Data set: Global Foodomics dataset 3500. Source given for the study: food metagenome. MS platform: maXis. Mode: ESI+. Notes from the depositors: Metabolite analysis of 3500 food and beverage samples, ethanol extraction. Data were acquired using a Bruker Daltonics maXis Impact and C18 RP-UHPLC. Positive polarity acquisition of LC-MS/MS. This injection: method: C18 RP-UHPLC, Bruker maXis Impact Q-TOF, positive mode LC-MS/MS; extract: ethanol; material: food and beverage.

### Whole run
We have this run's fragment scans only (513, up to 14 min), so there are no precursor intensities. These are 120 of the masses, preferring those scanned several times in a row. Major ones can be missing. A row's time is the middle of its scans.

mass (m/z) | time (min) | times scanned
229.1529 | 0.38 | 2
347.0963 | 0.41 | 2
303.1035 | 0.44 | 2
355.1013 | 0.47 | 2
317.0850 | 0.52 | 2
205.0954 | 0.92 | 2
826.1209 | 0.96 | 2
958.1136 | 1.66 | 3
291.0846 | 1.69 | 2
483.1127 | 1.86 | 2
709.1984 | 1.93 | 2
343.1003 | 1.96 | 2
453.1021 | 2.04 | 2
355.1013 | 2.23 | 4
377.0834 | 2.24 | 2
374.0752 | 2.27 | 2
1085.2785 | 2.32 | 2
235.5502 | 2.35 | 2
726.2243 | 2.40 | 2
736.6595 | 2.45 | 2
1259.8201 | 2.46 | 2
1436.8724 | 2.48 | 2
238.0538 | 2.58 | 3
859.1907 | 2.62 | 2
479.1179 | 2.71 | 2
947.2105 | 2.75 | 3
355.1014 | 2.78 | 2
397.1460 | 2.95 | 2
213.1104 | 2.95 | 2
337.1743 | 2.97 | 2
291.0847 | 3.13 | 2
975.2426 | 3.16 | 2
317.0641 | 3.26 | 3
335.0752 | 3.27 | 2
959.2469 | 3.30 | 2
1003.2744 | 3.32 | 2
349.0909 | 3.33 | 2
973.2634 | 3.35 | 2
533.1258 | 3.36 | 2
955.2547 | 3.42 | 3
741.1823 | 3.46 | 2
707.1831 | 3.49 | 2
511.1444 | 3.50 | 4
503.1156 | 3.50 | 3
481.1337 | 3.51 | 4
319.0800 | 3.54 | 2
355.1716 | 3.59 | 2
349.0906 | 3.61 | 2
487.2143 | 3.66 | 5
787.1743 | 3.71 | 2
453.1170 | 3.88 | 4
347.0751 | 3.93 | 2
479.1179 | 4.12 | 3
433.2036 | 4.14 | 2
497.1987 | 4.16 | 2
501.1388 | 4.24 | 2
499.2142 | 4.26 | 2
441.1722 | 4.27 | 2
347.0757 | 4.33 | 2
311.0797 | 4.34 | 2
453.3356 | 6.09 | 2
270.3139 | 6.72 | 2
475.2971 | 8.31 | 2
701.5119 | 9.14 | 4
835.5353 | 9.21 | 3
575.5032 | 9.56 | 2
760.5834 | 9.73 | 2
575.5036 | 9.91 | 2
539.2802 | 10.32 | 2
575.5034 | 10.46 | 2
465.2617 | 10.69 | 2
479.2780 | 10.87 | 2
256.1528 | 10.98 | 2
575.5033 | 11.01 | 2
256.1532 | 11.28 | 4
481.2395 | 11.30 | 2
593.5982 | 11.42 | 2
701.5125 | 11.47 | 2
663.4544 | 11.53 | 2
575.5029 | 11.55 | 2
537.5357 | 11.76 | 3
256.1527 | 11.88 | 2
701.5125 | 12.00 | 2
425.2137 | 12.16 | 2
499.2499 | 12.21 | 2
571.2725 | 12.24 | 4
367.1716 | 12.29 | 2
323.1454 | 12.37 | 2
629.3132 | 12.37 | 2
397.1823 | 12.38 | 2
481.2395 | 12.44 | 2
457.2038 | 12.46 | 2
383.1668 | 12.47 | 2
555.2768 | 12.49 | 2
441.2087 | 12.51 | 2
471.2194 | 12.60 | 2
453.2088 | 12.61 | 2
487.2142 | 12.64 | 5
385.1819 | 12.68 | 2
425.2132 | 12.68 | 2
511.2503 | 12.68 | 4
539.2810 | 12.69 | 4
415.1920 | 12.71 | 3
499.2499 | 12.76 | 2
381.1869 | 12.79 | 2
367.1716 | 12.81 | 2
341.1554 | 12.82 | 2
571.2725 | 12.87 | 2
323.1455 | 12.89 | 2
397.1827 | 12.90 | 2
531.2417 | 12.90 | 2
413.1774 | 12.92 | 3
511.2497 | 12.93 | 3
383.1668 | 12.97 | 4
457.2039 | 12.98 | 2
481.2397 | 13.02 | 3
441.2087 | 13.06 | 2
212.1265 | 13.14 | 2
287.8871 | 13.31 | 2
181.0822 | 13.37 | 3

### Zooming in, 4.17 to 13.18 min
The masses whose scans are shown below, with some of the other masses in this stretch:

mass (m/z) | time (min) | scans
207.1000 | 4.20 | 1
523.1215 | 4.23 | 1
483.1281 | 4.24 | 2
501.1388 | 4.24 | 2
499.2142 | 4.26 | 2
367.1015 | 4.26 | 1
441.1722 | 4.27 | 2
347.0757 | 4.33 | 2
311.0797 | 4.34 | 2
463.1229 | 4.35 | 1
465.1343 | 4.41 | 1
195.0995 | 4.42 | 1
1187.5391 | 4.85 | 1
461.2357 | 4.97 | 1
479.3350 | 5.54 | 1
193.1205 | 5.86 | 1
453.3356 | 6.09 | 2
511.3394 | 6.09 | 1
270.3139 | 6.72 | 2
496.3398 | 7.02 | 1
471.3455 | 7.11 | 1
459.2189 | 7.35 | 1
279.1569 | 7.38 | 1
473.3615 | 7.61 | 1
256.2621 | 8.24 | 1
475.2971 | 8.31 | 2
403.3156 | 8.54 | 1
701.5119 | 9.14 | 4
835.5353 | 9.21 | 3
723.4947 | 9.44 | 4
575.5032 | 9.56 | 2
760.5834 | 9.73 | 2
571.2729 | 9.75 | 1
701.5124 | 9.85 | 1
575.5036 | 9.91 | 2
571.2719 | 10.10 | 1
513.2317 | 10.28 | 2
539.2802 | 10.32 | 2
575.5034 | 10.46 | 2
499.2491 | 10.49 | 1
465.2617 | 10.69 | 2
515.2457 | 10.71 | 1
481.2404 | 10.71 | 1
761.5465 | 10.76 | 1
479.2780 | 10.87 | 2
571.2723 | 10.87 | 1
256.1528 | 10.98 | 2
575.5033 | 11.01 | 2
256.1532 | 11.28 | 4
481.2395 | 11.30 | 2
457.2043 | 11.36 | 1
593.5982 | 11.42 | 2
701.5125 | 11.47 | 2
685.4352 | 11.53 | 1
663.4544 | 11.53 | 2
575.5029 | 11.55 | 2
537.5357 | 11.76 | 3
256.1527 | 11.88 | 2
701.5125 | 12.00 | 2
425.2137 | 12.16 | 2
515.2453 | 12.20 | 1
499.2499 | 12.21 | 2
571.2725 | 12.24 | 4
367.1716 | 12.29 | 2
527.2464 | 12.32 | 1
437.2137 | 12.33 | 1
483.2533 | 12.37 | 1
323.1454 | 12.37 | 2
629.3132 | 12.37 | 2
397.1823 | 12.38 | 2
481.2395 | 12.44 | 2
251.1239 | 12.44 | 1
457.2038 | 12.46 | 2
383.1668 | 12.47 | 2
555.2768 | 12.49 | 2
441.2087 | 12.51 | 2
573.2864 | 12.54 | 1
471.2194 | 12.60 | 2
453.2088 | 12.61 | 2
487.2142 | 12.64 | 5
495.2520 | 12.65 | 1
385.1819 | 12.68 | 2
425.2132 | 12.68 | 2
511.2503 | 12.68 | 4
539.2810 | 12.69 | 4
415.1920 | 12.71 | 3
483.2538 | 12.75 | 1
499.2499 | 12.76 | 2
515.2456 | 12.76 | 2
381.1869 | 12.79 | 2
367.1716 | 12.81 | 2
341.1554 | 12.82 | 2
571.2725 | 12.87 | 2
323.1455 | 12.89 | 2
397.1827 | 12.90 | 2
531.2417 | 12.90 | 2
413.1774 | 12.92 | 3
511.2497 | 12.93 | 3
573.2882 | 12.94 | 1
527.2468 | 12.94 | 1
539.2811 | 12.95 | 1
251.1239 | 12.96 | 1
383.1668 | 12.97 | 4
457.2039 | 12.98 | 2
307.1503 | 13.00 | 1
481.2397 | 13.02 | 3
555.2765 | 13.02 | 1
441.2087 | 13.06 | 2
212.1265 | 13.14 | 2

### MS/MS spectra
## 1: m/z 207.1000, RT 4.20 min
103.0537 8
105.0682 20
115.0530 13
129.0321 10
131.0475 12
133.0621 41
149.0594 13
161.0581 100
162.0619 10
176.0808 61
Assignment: Composition C12H15O3+; not identified further. (p = 1.00).
Peak assignments:
m/z 103.0537 C8H7+
m/z 105.0682 C8H9+
m/z 115.0530 C9H7+
m/z 129.0321 C9H5O+
m/z 131.0475 C9H7O+
m/z 133.0621 C9H9O+
m/z 149.0594 C9H9O2+
m/z 161.0581 C10H9O2+

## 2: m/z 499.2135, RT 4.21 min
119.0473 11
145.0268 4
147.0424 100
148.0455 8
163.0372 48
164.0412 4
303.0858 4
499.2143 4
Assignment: Best ion formula, uncertain: C22H36NaO11+. Another ion of the same compound would help confirm this. (p = 0.72).
Peak assignments:
m/z 119.0473 C8H7O+
m/z 145.0268 C9H5O2+
m/z 147.0424 C9H7O2+
m/z 163.0372 C9H7O3+
m/z 499.2143 C22H36NaO11+ precursor

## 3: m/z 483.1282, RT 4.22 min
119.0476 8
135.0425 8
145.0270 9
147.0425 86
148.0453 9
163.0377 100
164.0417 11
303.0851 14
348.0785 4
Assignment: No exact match. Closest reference: 4-Caffeoyl-5-feruloylquinic acid, COc1cc(C=CC(=O)OC2CC(O)(C(=O)O)CC(O)C2OC(=O)C=Cc2ccc(O)c(O)c2)ccc1O ([M+H-H2O]+ 513.1391), shifted by -30.0106 (-CH2O). That gives C25H23O10+. Treat the relationship as a lead only.
Peak assignments:
m/z 135.0425 C8H7O2+
m/z 145.0270 C9H5O2+
m/z 147.0425 C9H7O2+
m/z 163.0377 C9H7O3+
m/z 303.0851 C16H15O6+

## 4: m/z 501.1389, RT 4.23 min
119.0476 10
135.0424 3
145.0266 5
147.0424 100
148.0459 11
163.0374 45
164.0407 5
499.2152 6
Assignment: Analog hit: a known compound | COc1ccc(C=CC(=O)OC2C(O)CC(O)(C(=O)O)CC2OC(=O)C=Cc2ccc(O)c(O)c2)cc1O | [M+H]+ | delta -30.0106 | -CH2O. Formula C25H24O11, [M+H]+. The link is tentative.
Peak assignments:
m/z 119.0476 C8H7O+
m/z 135.0424 C8H7O2+
m/z 145.0266 C9H5O2+
m/z 147.0424 C9H7O2+
m/z 163.0374 C9H7O3+

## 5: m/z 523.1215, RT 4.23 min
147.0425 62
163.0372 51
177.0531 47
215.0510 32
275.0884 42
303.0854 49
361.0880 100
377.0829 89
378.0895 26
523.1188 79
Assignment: Elutes with scan 4, and together they fit one molecule, C25H24O11, as [M+H]+ there and [M+Na]+ here. From this scan alone: Best ion formula, uncertain: C27H23O11+. This scan alone may not settle the call. (p = 0.71).
Peak assignments:
m/z 147.0425 C9H7O2+
m/z 163.0372 C9H7O3+
m/z 177.0531 C10H9O3+
m/z 215.0510 C9H11O6+
m/z 275.0884 C15H15O5+
m/z 303.0854 C16H15O6+
m/z 361.0880 C18H17O8+
m/z 377.0829 C18H17O9+
m/z 523.1188 C27H23O11+ precursor

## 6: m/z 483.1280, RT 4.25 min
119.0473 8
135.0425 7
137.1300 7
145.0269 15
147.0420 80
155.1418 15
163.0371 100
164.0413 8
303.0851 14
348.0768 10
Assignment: Composition C25H23O10+; not identified further. (p = 1.00).
Peak assignments:
m/z 119.0473 C8H7O+
m/z 135.0425 C8H7O2+
m/z 145.0269 C9H5O2+
m/z 147.0420 C9H7O2+
m/z 163.0371 C9H7O3+
m/z 303.0851 C16H15O6+

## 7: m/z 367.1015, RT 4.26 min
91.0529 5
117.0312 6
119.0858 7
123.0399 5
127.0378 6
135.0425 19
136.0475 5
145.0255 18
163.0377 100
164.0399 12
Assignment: Composition C17H19O9+; not identified further. (p = 0.99).
Peak assignments:
m/z 91.0529 C7H7+
m/z 117.0312 C8H5O+
m/z 127.0378 C6H7O3+
m/z 135.0425 C8H7O2+
m/z 145.0255 C9H5O2+
m/z 163.0377 C9H7O3+

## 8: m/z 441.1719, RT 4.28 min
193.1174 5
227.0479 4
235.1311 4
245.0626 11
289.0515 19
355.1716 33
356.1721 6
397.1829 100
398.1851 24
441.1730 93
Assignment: C19H30NaO10+; most likely C19H30O10 as [M+Na]+. No structure assigned.

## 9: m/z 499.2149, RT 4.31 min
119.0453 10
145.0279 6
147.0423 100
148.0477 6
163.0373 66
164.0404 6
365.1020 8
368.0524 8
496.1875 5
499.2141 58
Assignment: C22H36NaO11+; most likely C22H36O11 as [M+Na]+. No structure assigned. This scan alone may not settle the call. (p = 0.85).
Ranked candidates for C22H36O11 [M+Na]+:
CC(O)(CC(=O)O)CC(=O)OCC1OC(OC2CC3C(O)CC2(C)C3(C)C)C(O)C(O)C1O (0.17)
none of these (0.83)
Peak assignments:
m/z 119.0453 C6H8NaO+
m/z 145.0279 C9H5O2+
m/z 147.0423 C9H7O2+
m/z 163.0373 C9H7O3+
m/z 499.2141 C22H36NaO11+ precursor

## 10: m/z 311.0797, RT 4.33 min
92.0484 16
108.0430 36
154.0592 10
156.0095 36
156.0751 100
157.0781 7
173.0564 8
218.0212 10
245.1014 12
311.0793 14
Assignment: [M+H]+ of C12H14N4O4S, probably Sulfadimethoxine, COc1cc(NS(=O)(=O)c2ccc(N)cc2)nc(OC)n1. (p = 0.79).
Ranked candidates for C12H14N4O4S [M+H]+:
Sulfadimethoxine, COc1cc(NS(=O)(=O)c2ccc(N)cc2)nc(OC)n1 (0.79)
sulphamoprine, COc1cc(OC)nc(NS(=O)(=O)c2ccc(N)cc2)n1 (0.09)
Sulfadoxine, COc1ncnc(NS(=O)(=O)c2ccc(N)cc2)c1OC (0.05)
none of these (0.07)
Peak assignments:
m/z 92.0484 C6H6N+ (piece *c1ccc(N)cc1)
m/z 108.0430 C6H6NO+
m/z 154.0592 C6H8N3O2+ (piece *Nc1cc(OC)nc(OC)n1)
m/z 156.0095 C6H6NO2S+ (piece *S(=O)(=O)c1ccc(N)cc1)
m/z 156.0751 C6H10N3O2+ (piece *Nc1cc(OC)nc(OC)n1)
m/z 218.0212 C6H8N3O4S+ (piece *S(=O)(=O)Nc1cc(OC)nc(OC)n1)
m/z 245.1014 C12H13N4O2+
m/z 311.0793 C12H15N4O4S+ precursor

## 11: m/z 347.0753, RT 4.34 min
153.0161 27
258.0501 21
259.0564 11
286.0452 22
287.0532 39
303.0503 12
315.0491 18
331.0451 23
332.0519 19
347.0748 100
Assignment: [M+H]+ of C17H14O8: Syringetin, COc1cc(-c2oc3cc(O)cc(O)c3c(=O)c2O)cc(OC)c1O, or an isomer much like it. (p = 1.00). Likely class: Flavonoids.
Ranked candidates for C17H14O8 [M+H]+:
Syringetin, COc1cc(-c2oc3cc(O)cc(O)c3c(=O)c2O)cc(OC)c1O (0.22)
none of these (0.78)
Peak assignments:
m/z 153.0161 C7H5O4+
m/z 259.0564 C14H11O5+
m/z 287.0532 C15H11O6+
m/z 315.0491 C16H11O7+
m/z 347.0748 C17H15O8+ precursor

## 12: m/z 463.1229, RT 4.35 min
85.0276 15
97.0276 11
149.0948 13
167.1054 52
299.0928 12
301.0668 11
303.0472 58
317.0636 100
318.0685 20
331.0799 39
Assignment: Best ion formula, uncertain: C22H23O11+. (p = 0.85). Likely class: Flavonoids.
Peak assignments:
m/z 85.0276 C4H5O2+
m/z 97.0276 C5H5O2+
m/z 149.0948 C10H13O+
m/z 167.1054 C10H15O2+
m/z 301.0668 C16H13O6+
m/z 303.0472 C15H11O7+
m/z 317.0636 C16H13O7+
m/z 331.0799 C17H15O7+

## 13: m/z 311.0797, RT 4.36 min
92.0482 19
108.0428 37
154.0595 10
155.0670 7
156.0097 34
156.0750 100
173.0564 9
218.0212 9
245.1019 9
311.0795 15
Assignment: [M+H]+ of C12H14N4O4S, probably Sulfadimethoxine, COc1cc(NS(=O)(=O)c2ccc(N)cc2)nc(OC)n1. (p = 0.79). Likely class: Benzene and substituted derivatives.
Ranked candidates for C12H14N4O4S [M+H]+:
Sulfadimethoxine, COc1cc(NS(=O)(=O)c2ccc(N)cc2)nc(OC)n1 (0.79)
sulphamoprine, COc1cc(OC)nc(NS(=O)(=O)c2ccc(N)cc2)n1 (0.09)
Sulfadoxine, COc1ncnc(NS(=O)(=O)c2ccc(N)cc2)c1OC (0.05)
none of these (0.07)
Peak assignments:
m/z 92.0482 C6H6N+ (piece *c1ccc(N)cc1)
m/z 108.0428 C6H6NO+
m/z 154.0595 C6H8N3O2+ (piece *Nc1cc(OC)nc(OC)n1)
m/z 156.0097 C6H6NO2S+ (piece *S(=O)(=O)c1ccc(N)cc1)
m/z 156.0750 C6H10N3O2+ (piece *Nc1cc(OC)nc(OC)n1)
m/z 218.0212 C6H8N3O4S+ (piece *S(=O)(=O)Nc1cc(OC)nc(OC)n1)
m/z 245.1019 C12H13N4O2+
m/z 311.0795 C12H15N4O4S+ precursor

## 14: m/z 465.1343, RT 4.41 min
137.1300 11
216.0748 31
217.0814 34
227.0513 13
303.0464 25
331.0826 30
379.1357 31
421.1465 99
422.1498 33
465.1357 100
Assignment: Best ion formula, uncertain: C20H26NaO11+.

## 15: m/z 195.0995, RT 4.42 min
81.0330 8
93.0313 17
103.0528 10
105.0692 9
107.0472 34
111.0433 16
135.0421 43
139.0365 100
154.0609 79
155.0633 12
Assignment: Composition C11H15O3+; not identified further. (p = 1.00). Likely class: Phenols.
Peak assignments:
m/z 81.0330 C5H5O+
m/z 93.0313 C6H5O+
m/z 103.0528 C8H7+
m/z 105.0692 C8H9+
m/z 107.0472 C7H7O+
m/z 111.0433 C6H7O2+
m/z 135.0421 C8H7O2+
m/z 139.0365 C7H7O3+

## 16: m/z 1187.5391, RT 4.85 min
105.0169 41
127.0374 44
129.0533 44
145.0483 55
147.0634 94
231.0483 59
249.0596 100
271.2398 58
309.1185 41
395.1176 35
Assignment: Composition C55H88NaO26+; not identified further. Another ion of the same compound would help confirm this. (p = 0.92).
Peak assignments:
m/z 105.0169 C3H5O4+
m/z 127.0374 C6H7O3+
m/z 129.0533 C6H9O3+
m/z 145.0483 C6H9O4+
m/z 147.0634 C6H11O4+
m/z 231.0483 C9H11O7+
m/z 249.0596 C9H13O8+
m/z 271.2398 C20H31+
m/z 395.1176 C15H23O12+

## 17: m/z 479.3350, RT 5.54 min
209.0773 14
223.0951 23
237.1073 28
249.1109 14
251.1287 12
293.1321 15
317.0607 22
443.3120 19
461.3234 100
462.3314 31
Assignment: Losses from the precursor: H2O to 461.3234, 2 H2O to 443.3120.

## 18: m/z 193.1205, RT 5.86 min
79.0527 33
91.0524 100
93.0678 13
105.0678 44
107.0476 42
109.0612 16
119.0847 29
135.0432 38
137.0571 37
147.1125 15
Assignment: Composition C12H17O2+; not identified further. (p = 1.00).
Peak assignments:
m/z 79.0527 C6H7+
m/z 91.0524 C7H7+
m/z 93.0678 C7H9+
m/z 105.0678 C8H9+
m/z 107.0476 C7H7O+
m/z 119.0847 C9H11+
m/z 135.0432 C8H7O2+
m/z 137.0571 C8H9O2+

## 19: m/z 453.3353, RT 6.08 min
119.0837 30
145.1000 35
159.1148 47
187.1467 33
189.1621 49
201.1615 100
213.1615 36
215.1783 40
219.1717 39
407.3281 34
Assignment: Composition C30H45O3+; not identified further. (p = 1.00). Likely class: Prenol lipids.
Peak assignments:
m/z 119.0837 C9H11+
m/z 145.1000 C11H13+
m/z 159.1148 C12H15+
m/z 187.1467 C14H19+
m/z 189.1621 C14H21+
m/z 201.1615 C15H21+
m/z 213.1615 C16H21+
m/z 215.1783 C16H23+
m/z 219.1717 C15H23O+
m/z 407.3281 C29H43O+

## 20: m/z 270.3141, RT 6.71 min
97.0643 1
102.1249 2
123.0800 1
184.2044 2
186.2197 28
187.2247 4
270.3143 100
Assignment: Composition C18H40N+; not identified further. This scan alone may not settle the call. (p = 0.96).
Peak assignments:
m/z 184.2044 C12H26N+
m/z 186.2197 C12H28N+
m/z 270.3143 C18H40N+ precursor

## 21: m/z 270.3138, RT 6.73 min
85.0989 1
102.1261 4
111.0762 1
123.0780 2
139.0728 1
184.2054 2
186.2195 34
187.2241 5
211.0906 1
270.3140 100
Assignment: Composition C18H40N+; not identified further. This scan alone may not settle the call. (p = 0.96).
Peak assignments:
m/z 102.1261 C6H16N+
m/z 184.2054 C12H26N+
m/z 186.2195 C12H28N+
m/z 270.3140 C18H40N+ precursor

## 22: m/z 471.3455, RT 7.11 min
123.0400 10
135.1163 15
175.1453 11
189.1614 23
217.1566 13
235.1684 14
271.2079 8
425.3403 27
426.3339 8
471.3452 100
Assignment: Composition C30H47O4+; not identified further. (p = 1.00).
Peak assignments:
m/z 135.1163 C10H15+
m/z 175.1453 C13H19+
m/z 189.1614 C14H21+
m/z 217.1566 C15H21O+
m/z 235.1684 C15H23O2+
m/z 425.3403 C29H45O2+
m/z 471.3452 C30H47O4+ precursor

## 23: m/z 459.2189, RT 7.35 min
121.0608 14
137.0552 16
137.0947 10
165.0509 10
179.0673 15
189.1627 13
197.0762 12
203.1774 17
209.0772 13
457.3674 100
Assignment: No annotation.

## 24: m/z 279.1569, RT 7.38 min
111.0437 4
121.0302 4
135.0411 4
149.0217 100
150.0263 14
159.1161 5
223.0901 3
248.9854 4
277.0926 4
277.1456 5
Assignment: C16H23O4+; most likely C16H22O4 as [M+H]+. No structure assigned. (p = 0.81). Likely class: Benzene and substituted derivatives. This scan alone may not settle the call.
Ranked candidates for C16H22O4 [M+H]+:
Dibutyl phthalate, CCCCOC(=O)c1ccccc1C(=O)OCCCC (0.39)
Diisobutyl phthalate, CC(C)COC(=O)c1ccccc1C(=O)OCC(C)C (0.05)
none of these (0.56)
Peak assignments:
m/z 149.0217 C8H5O3+
m/z 159.1161 C12H15+

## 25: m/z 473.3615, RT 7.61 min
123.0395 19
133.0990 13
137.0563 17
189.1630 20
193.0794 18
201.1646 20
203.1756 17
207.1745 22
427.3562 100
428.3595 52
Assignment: Composition C30H49O4+; not identified further. (p = 1.00). Likely class: Prenol lipids.
Ranked candidates for C30H48O4 [M+H]+:
Hederagenin, CC1(C)CCC2(C(=O)O)CCC3(C)C(=CCC4C5(C)CCC(O)C(C)(CO)C5CCC43C)C2C1 (0.11)
Pomolic acid, CC1CCC2(C(=O)O)CCC3(C)C(=CCC4C5(C)CCC(O)C(C)(C)C5CCC43C)C2C1(C)O (0.07)
none of these (0.82)
Peak assignments:
m/z 133.0990 C10H13+
m/z 189.1630 C14H21+
m/z 203.1756 C15H23+
m/z 427.3562 C29H47O2+

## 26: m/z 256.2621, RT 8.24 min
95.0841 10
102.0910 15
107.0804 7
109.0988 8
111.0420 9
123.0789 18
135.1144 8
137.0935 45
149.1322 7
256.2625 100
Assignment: Composition C16H34NO+; not identified further. This scan alone may not settle the call.

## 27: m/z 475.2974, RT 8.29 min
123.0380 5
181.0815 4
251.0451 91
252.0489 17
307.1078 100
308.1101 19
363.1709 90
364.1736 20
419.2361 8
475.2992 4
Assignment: C28H44O4P+; most likely C28H43O4P as [M+H]+. No structure assigned. (p = 0.89).
Peak assignments:
m/z 307.1078 C16H20O4P+
m/z 363.1709 C20H28O4P+

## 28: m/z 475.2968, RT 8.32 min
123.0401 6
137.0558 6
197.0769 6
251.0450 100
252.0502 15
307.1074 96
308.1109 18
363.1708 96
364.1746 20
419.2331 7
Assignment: C28H44O4P+; most likely C28H43O4P as [M+H]+. No structure assigned. (p = 0.88). Likely class: Organic phosphoric acids and derivatives.
Peak assignments:
m/z 307.1074 C16H20O4P+
m/z 363.1708 C20H28O4P+
m/z 419.2331 C24H36O4P+

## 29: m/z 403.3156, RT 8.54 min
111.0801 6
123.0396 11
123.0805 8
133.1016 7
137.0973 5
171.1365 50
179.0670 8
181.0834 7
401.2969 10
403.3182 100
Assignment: Fragments with one fitting formula: 123.0805 C8H11O+. Formula candidates: C21H43N2O5+ 0.34; C26H43O3+ 0.14.

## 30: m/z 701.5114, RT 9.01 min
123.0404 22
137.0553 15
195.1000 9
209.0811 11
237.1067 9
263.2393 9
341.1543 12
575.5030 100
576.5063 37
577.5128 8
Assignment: Best ion formula, uncertain: C39H74O8P+.

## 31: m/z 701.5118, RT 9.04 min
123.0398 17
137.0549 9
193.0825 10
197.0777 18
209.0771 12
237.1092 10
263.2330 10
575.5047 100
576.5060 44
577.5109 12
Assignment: Composition C39H74O8P+; not identified further.

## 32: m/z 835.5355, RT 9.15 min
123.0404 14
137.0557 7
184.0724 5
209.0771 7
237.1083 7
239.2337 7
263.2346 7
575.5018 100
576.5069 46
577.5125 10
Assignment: Tentatively the lipid PI 34:2 (C43H79O13P, [M+H]+). (p = 0.59).
Peak assignments:
m/z 209.0771 C11H13O4+
m/z 237.1083 C13H17O4+
m/z 239.2337 C16H31O+
m/z 263.2346 C18H31O+
m/z 575.5018 C37H67O4+

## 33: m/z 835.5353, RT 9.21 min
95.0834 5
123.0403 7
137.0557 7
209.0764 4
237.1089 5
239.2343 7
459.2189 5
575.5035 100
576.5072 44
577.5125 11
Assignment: Composition C43H80O13P+; not identified further.

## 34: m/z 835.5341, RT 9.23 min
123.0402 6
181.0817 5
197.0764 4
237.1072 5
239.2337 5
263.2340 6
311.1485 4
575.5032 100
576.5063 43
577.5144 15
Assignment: Composition C43H80O13P+; not identified further.

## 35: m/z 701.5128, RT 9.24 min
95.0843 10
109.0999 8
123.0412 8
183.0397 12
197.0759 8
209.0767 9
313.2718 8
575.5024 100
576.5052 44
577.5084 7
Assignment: [M+H]+ of C39H73O8P; a weak lead is CCCCCC=CCC=CCCCCCCCC(=O)OCC(COP(=O)(O)OCC)OC(=O)CCCCCCCCCCCCCCC or something close to it. (p = 0.53). Likely class: Glycerophospholipids.
Peak assignments:
m/z 95.0843 C7H11+
m/z 109.0999 C8H13+
m/z 183.0397 C5H12O5P+
m/z 313.2718 C19H37O3+
m/z 575.5024 C37H67O4+

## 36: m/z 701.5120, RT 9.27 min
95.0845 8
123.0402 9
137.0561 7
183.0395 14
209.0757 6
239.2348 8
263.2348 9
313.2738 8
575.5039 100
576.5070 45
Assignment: Composition C39H74O8P+; not identified further.

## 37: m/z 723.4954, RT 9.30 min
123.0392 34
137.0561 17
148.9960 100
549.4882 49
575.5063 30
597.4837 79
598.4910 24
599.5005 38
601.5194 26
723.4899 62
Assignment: Best ion formula, uncertain: C41H72O8P+. This scan alone may not settle the call.

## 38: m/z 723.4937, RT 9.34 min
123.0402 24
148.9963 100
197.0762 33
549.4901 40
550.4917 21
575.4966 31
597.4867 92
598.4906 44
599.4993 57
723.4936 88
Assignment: C41H72O8P+; most likely C41H71O8P as [M+H]+. No structure assigned. This scan alone may not settle the call. (p = 0.74).
Ranked candidates for C41H71O8P [M+H]+:
CCC=CCC=CCC=CCCCCCCCC(=O)OC(COC(=O)CCCCCCCC=CCC=CCCCCC)COP(=O)(O)OCC (0.39)
CCC=CCC=CCC=CCCCCCCCCCC(=O)OC(COC(=O)CCCCCCCC=CCC=CCCC)COP(=O)(O)OCC (0.04)
none of these (0.57)
Peak assignments:
m/z 575.4966 C37H67O4+
m/z 597.4867 C39H65O4+
m/z 599.4993 C39H67O4+
m/z 723.4936 C41H72O8P+ precursor

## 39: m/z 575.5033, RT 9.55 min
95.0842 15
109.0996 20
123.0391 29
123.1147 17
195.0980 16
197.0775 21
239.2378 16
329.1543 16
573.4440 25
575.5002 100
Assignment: Best ion formula, uncertain: C37H67O4+. This scan alone may not settle the call.

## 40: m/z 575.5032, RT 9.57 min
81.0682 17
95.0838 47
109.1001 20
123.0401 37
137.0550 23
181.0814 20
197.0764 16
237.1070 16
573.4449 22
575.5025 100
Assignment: Fragments with one fitting formula: 109.1001 C8H13+.

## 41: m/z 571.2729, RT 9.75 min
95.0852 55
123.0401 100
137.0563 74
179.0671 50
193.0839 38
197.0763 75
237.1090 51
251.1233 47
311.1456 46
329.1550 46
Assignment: Fragments with one fitting formula: 95.0852 C7H11+.

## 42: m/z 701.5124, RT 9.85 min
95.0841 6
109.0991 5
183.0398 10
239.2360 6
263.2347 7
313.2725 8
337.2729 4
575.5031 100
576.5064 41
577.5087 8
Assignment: Composition C39H74O8P+; not identified further.

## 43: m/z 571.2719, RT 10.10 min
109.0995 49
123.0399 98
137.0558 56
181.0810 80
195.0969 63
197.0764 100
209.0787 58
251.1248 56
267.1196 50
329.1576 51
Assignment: Formula candidates: C26H44NaO12+ 0.11.

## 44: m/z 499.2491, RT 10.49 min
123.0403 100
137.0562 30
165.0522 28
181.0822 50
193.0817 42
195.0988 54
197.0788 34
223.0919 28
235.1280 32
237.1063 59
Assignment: Formula candidates: C23H40NaO10+ 0.13.

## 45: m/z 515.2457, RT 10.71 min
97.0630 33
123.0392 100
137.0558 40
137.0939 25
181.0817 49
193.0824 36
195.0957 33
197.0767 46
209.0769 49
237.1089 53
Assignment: No annotation.

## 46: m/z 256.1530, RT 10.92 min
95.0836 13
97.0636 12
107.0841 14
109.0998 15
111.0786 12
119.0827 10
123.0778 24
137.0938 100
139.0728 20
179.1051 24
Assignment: Composition C13H22NO4+; not identified further. (p = 0.97).
Peak assignments:
m/z 95.0836 C7H11+
m/z 97.0636 C6H9O+
m/z 107.0841 C8H11+
m/z 109.0998 C8H13+
m/z 111.0786 C7H11O+
m/z 123.0778 C8H11O+
m/z 137.0938 C9H13O+
m/z 139.0728 C8H11O2+
m/z 179.1051 C11H15O2+

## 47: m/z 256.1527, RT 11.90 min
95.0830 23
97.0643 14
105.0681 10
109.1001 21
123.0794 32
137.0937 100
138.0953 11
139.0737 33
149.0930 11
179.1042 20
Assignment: Composition C13H22NO4+; not identified further. (p = 0.97).
Peak assignments:
m/z 97.0643 C6H9O+
m/z 105.0681 C8H9+
m/z 109.1001 C8H13+
m/z 123.0794 C8H11O+
m/z 137.0937 C9H13O+
m/z 139.0737 C8H11O2+
m/z 179.1042 C11H15O2+

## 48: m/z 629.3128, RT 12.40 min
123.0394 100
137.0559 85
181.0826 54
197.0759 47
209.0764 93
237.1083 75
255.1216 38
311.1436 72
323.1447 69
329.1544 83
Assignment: Formula candidates: C29H50NaO13+ 0.13.

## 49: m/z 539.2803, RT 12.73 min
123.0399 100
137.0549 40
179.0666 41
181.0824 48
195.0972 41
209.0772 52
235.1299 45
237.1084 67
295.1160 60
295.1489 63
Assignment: Formula candidates: C26H44NaO10+ 0.14.

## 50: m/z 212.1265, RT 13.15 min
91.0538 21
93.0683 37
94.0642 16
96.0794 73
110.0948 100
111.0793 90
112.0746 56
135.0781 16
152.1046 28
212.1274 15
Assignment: Composition C11H18NO3+; not identified further. (p = 0.99).
Peak assignments:
m/z 91.0538 C7H7+
m/z 93.0683 C7H9+
m/z 94.0642 C6H8N+
m/z 96.0794 C6H10N+
m/z 110.0948 C7H12N+
m/z 111.0793 C7H11O+
m/z 112.0746 C6H10NO+
m/z 135.0781 C9H11O+
m/z 152.1046 C9H14NO+
m/z 212.1274 C11H18NO3+ precursor

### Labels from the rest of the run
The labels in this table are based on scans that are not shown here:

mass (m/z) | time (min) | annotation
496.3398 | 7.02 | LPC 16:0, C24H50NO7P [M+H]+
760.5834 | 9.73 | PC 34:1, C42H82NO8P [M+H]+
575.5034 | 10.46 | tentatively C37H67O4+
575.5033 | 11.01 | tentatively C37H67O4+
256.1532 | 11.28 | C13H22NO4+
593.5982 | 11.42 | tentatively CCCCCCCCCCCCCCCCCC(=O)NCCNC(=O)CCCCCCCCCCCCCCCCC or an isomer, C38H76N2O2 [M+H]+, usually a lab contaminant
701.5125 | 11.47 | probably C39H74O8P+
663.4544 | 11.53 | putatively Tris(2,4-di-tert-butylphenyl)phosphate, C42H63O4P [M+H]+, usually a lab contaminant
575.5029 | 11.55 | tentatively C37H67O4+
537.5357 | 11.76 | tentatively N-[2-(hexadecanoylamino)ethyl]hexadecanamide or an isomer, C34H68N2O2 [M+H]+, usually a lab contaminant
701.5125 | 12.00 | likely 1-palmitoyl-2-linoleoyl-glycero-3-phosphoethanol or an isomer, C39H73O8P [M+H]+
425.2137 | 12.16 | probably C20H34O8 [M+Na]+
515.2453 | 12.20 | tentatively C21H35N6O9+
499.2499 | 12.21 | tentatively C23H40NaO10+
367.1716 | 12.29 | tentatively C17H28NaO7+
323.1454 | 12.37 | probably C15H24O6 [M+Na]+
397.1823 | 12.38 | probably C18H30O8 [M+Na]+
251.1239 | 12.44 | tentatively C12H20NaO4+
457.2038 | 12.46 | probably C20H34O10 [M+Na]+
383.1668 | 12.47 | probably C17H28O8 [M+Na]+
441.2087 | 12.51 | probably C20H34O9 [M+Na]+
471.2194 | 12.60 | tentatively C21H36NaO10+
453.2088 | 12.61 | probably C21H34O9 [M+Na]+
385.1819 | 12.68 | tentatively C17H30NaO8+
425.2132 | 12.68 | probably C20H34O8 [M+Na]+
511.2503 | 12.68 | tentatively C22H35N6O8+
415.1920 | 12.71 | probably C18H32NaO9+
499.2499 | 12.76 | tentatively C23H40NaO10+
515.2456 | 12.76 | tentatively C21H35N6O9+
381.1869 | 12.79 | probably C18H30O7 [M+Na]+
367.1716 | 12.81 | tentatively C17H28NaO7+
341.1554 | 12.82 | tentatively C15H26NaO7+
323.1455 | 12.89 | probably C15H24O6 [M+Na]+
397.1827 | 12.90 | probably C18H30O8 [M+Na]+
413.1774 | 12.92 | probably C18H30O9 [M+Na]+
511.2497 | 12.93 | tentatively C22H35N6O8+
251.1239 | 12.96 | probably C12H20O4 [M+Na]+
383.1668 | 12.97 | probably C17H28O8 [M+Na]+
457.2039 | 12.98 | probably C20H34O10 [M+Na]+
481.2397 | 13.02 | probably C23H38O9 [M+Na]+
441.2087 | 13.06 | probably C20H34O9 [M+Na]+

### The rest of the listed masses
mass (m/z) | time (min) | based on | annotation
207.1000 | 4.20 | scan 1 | C12H15O3+
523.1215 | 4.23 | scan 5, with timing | tentatively C27H23O11+, though it may just be [M+Na]+ of the molecule that gives 501.1388 (C25H24O11)
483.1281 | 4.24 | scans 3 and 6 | C25H23O10+
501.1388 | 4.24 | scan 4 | probably C25H24O11 [M+H]+
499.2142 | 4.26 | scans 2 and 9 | probably C22H36O11 [M+Na]+
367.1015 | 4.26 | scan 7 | C17H19O9+
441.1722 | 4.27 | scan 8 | probably C19H30O10 [M+Na]+
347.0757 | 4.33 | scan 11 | Syringetin or an isomer, C17H14O8 [M+H]+
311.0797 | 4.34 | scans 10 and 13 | likely Sulfadimethoxine, C12H14N4O4S [M+H]+, often an added standard
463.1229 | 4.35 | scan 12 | tentatively C22H23O11+
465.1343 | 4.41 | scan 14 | tentatively C20H26NaO11+
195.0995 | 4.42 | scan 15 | C11H15O3+
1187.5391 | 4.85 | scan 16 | probably C55H88NaO26+
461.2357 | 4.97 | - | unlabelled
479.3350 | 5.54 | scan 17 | unlabelled
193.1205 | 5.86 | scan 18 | C12H17O2+
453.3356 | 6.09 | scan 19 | C30H45O3+
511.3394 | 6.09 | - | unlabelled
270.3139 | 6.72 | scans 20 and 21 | probably C18H40N+
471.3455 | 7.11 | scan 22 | C30H47O4+
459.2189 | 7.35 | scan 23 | unlabelled
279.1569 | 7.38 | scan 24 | probably C16H22O4 [M+H]+
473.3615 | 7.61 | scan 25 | C30H49O4+
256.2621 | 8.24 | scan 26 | probably C16H34NO+
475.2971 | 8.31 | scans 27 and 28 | probably C28H43O4P [M+H]+
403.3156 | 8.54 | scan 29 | unlabelled
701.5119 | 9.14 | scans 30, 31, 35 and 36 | tentatively CCCCCC=CCC=CCCCCCCCC(=O)OCC(COP(=O)(O)OCC)OC(=O)CCCCCCCCCCCCCCC or an isomer, C39H73O8P [M+H]+
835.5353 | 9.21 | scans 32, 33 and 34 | tentatively PI 34:2, C43H79O13P [M+H]+
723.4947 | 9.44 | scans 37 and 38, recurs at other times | probably C41H71O8P [M+H]+ (perhaps background, or a peak's tail)
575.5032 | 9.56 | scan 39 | tentatively C37H67O4+
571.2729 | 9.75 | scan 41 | unlabelled
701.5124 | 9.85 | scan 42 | probably C39H74O8P+
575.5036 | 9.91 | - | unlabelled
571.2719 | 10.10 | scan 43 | unlabelled
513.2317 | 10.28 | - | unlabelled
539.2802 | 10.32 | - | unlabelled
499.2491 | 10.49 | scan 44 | unlabelled
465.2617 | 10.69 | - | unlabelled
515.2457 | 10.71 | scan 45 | unlabelled
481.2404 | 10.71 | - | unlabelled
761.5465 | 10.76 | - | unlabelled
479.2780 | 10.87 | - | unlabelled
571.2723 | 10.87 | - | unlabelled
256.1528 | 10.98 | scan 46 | C13H22NO4+
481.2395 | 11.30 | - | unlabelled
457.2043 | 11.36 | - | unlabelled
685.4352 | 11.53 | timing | probably [M+Na]+ of the molecule that gives 663.4544 (putatively Tris(2,4-di-tert-butylphenyl)phosphate), usually a lab contaminant
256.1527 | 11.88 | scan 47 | C13H22NO4+
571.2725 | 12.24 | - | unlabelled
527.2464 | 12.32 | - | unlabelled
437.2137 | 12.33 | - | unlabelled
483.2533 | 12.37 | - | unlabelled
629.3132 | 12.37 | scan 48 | unlabelled
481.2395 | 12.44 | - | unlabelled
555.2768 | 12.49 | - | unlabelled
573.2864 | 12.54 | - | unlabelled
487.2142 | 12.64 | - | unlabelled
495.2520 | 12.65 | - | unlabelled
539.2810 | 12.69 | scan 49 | unlabelled
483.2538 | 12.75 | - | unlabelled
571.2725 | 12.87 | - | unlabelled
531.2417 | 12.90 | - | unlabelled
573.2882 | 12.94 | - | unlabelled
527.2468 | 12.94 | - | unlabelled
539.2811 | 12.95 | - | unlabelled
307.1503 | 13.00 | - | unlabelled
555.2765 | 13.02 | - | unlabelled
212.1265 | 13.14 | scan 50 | C11H18NO3+

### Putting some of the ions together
- At 11.53 min, 2 masses probably come from one molecule, putatively Tris(2,4-di-tert-butylphenyl)phosphate (C42H63O4P), usually a lab contaminant: 663.4544 [M+H]+ and 685.4352 [M+Na]+.